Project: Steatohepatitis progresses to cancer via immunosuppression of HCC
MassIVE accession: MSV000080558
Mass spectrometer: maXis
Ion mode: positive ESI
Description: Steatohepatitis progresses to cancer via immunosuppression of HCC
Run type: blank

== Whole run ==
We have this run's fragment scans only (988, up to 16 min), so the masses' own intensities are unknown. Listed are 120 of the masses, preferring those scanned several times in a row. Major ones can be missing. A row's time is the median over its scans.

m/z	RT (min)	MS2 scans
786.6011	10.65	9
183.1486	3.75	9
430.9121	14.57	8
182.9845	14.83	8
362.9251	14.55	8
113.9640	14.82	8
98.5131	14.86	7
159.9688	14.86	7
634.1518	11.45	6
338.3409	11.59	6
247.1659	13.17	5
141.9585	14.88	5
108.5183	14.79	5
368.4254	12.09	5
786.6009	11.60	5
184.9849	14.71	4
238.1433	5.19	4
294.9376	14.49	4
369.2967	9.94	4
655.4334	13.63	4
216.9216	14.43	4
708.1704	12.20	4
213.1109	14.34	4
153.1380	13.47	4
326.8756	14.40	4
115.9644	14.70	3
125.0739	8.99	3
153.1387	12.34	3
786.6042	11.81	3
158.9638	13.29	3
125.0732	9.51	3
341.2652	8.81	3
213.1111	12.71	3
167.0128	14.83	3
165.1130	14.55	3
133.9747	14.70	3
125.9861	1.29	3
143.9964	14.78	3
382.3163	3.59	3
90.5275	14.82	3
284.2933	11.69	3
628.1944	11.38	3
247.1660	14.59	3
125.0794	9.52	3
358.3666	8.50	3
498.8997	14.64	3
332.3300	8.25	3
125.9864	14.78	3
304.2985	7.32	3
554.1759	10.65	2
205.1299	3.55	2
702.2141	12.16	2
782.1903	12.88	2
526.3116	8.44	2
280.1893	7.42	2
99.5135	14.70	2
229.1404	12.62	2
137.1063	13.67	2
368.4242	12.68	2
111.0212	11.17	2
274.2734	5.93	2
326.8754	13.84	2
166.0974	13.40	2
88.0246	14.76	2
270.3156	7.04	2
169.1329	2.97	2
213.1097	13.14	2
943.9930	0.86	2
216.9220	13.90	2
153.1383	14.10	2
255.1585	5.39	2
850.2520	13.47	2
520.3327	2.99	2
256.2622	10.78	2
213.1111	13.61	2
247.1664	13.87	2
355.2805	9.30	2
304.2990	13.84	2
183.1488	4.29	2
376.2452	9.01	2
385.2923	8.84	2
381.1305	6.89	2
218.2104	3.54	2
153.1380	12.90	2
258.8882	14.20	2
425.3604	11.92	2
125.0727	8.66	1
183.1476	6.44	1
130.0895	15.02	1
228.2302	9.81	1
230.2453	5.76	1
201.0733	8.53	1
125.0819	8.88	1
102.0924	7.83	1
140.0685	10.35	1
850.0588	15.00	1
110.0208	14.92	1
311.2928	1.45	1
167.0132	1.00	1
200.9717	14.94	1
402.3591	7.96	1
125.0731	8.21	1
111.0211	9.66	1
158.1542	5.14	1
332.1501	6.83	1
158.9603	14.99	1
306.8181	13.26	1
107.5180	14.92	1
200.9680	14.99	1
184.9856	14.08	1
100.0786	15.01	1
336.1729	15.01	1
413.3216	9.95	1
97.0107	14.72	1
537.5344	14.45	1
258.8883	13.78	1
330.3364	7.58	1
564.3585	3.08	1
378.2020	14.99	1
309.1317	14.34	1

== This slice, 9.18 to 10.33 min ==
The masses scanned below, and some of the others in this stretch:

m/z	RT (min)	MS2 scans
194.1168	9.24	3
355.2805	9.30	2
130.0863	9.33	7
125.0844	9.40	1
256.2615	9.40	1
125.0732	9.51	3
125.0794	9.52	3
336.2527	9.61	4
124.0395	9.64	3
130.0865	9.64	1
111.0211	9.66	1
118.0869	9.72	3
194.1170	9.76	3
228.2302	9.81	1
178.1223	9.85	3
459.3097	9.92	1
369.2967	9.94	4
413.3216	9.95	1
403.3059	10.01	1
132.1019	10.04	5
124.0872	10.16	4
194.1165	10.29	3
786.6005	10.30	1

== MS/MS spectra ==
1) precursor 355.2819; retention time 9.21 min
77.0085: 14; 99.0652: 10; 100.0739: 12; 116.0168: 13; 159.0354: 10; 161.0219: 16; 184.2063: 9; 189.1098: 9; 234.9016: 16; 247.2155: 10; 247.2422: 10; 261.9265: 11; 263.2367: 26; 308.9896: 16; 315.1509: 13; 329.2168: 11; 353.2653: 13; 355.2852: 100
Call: The ion is C21H39O4+. A better scan would help confirm this.

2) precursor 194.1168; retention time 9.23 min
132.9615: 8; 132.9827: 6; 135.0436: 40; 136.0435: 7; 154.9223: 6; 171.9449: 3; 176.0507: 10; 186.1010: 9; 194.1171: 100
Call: Ion formula probably C11H16NO2+.

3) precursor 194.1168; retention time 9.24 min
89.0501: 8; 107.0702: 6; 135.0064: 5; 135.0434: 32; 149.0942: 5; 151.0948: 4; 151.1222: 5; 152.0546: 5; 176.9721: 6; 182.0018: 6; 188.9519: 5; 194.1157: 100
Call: Ion formula probably C11H16NO2+. A better scan would help confirm this.

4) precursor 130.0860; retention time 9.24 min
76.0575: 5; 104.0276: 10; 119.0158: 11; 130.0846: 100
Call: Ion formula probably C6H12NO2+.

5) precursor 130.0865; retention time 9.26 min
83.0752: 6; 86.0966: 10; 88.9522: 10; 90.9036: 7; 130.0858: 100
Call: C6H12NO2+; most likely C6H11NO2 as [M+H]+. No structure assigned.

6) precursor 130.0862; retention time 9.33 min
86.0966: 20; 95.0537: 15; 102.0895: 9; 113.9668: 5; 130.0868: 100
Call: C6H12NO2+; most likely C6H11NO2 as [M+H]+. No structure assigned. Estimated probability 0.77.
Assigned peaks:
- 86.0966 C5H12N+ (loss of CO2)
- 102.0895 C5H12NO+ (loss of CO)
- 130.0868 precursor

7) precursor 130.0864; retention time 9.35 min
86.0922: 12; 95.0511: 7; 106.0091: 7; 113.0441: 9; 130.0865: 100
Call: Ion formula probably C6H12NO2+.

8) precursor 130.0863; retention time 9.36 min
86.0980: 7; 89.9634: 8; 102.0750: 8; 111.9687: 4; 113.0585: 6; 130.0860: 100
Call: C6H12NO2+; most likely C6H11NO2 as [M+H]+. No structure assigned.

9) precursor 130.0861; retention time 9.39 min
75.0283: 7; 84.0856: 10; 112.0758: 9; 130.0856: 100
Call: C6H12NO2+; most likely C6H11NO2 as [M+H]+. No structure assigned.

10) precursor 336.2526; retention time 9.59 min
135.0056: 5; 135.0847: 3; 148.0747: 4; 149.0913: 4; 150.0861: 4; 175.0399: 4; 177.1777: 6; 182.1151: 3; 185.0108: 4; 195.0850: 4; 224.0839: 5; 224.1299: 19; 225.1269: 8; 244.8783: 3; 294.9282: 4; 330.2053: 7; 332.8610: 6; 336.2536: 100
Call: Ion formula probably C20H34NO3+.

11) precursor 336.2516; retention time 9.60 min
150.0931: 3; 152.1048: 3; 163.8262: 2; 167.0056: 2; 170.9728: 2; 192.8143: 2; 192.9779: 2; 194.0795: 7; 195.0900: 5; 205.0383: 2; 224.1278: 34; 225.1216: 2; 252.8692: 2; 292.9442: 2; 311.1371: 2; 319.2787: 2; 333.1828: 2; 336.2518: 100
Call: The ion is C20H34NO3+. Estimated probability 0.98.
Assigned peaks:
- 194.0795 C10H12NO3+
- 224.1278 C12H18NO3+
- 336.2518 precursor

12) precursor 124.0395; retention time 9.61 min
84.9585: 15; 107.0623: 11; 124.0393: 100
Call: Ion formula probably C6H6NO2+. A better scan would help confirm this.

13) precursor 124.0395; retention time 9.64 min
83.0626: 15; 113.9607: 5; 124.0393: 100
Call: Ion formula probably C6H6NO2+.

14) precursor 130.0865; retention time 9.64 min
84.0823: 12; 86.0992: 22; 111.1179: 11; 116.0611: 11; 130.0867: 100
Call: C6H12NO2+; most likely C6H11NO2 as [M+H]+. No structure assigned.

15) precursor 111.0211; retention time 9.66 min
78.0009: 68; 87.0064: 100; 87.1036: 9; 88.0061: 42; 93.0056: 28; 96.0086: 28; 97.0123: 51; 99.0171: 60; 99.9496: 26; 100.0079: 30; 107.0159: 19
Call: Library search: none. Formula: undetermined. By mass alone: 96.0086 C4H2NO2+.

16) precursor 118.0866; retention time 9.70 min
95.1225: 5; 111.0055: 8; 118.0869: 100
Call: Ion formula probably C5H12NO2+. A better scan would help confirm this.

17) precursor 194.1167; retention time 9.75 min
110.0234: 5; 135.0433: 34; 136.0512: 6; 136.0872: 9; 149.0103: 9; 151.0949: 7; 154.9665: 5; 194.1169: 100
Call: C11H16NO2+; most likely C11H15NO2 as [M+H]+. No structure assigned. A better scan would help confirm this. Estimated probability 0.83.
Assigned peaks:
- 110.0234 C5H4NO2+ (loss of C6H12)
- 135.0433 C8H7O2+ (loss of C3H9N)
- 194.1169 precursor
Ranked candidates for C11H15NO2 [M+H]+:
- CNC(C)Cc1cccc(C(=O)O)c1 (in silico) (0.08)
- 1,3-Benzodioxolylbutanamine, CCC(N)Cc1ccc2c(c1)OCO2 (0.03)
- not listed (0.89)

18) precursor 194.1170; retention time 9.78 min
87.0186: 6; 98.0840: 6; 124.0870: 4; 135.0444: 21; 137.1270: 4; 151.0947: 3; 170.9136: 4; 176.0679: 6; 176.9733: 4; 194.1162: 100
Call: The ion is C11H16NO2+. A better scan would help confirm this.

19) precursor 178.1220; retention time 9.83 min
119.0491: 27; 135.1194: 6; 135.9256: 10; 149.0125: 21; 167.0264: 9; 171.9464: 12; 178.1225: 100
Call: Ion formula probably C11H16NO+. A better scan would help confirm this.

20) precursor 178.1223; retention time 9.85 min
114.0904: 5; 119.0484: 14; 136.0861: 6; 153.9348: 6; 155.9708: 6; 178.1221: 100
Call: C11H16NO+; most likely C11H15NO as [M+H]+. No structure assigned. Estimated probability 0.72.
Assigned peaks:
- 114.0904 C6H12NO+ (loss of C5H4)
- 119.0484 C8H7O+ (loss of C3H9N)
- 178.1221 precursor

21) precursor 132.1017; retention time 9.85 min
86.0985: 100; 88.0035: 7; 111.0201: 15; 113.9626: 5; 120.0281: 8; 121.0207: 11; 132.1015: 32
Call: The ion is C6H14NO2+. A better scan would help confirm this.

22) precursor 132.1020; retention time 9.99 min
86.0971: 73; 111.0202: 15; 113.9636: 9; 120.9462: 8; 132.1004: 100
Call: Tentatively Leucine, CC(C)CC(N)C(=O)O or a related isomer (C6H13NO2, [M+H]+). Estimated probability 0.55.
Assigned peaks:
- 86.0971 C5H12N+ (loss of CH2O2)
- 132.1004 precursor

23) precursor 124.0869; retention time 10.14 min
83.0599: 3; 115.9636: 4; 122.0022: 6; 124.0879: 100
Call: The ion is C6H10N3+. A better scan would help confirm this.

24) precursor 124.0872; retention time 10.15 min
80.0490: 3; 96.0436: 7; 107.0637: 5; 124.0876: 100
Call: C6H10N3+; most likely C6H9N3 as [M+H]+. No structure assigned.

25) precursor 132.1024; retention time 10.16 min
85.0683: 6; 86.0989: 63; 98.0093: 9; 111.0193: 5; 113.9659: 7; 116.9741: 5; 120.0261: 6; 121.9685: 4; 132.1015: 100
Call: The ion is C6H14NO2+. A better scan would help confirm this.

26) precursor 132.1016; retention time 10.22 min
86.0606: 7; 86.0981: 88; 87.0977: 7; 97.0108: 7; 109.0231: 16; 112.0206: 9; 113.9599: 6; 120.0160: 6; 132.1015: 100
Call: The ion is C6H14NO2+. A better scan would help confirm this.

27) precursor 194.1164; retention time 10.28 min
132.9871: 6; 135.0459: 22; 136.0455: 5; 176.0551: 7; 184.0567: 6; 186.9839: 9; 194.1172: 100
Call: Ion formula probably C11H16NO2+. A better scan would help confirm this.

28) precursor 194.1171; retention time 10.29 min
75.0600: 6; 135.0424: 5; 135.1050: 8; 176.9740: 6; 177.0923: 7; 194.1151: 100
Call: C11H16NO2+; most likely C11H15NO2 as [M+H]+. No structure assigned. Estimated probability 0.84.
Assigned peaks:
- 135.0424 C8H7O2+ (loss of C3H9N)
- 177.0923 C11H13O2+ (loss of NH3)
- 194.1151 precursor
Ranked candidates for C11H15NO2 [M+H]+:
- 1,3-Benzodioxolylbutanamine, CCC(N)Cc1ccc2c(c1)OCO2 (0.09)
- 4-amino-1-(3-methoxyphenyl)butan-1-one, COc1cccc(C(=O)CCCN)c1 (0.03)
- 4-hydroxy-2-methyl-3-propan-2-ylbenzamide, Cc1c(C(N)=O)ccc(O)c1C(C)C (0.03)
- not listed (0.85)

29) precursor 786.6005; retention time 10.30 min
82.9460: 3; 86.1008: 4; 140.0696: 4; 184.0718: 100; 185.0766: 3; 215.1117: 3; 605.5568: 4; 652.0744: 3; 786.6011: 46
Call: PC 36:2, C44H84NO8P, [M+H]+; phosphatidylcholine by its class-specific fragments.
Assigned peaks:
- 184.0718 C5H15NO4P+
- 605.5568 C36H78O4P+
- 786.6011 precursor

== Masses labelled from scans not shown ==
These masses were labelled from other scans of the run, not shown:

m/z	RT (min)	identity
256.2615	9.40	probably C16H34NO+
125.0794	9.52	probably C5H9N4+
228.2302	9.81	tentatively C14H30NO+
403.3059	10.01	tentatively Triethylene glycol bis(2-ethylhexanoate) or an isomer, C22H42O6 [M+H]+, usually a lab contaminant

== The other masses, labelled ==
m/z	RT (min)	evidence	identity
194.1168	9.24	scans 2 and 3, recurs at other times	tentatively C11H16NO2+ (perhaps background, or a peak's tail)
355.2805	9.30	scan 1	probably C21H39O4+
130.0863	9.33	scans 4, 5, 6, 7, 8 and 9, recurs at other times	probably C6H11NO2 [M+H]+ (perhaps background, or a peak's tail)
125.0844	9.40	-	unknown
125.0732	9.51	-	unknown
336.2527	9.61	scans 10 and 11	tentatively C20H34NO3+
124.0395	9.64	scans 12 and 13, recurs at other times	tentatively C6H6NO2+ (perhaps background, or a peak's tail)
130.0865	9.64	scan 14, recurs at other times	probably C6H11NO2 [M+H]+ (perhaps background, or a peak's tail)
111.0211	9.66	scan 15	unknown
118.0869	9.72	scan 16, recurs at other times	tentatively C5H12NO2+ (perhaps background, or a peak's tail)
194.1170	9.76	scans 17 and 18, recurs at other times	probably C11H15NO2 [M+H]+ (perhaps background, or a peak's tail)
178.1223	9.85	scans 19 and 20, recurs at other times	probably C11H15NO [M+H]+ (perhaps background, or a peak's tail)
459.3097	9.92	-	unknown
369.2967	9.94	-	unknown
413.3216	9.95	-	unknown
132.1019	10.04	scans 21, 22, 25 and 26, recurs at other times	tentatively Leucine or an isomer, C6H13NO2 [M+H]+ (perhaps background, or a peak's tail)
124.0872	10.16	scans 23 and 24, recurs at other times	probably C6H9N3 [M+H]+ (perhaps background, or a peak's tail)
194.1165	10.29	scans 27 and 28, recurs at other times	probably C11H15NO2 [M+H]+ (perhaps background, or a peak's tail)
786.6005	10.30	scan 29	PC 36:2, C44H84NO8P [M+H]+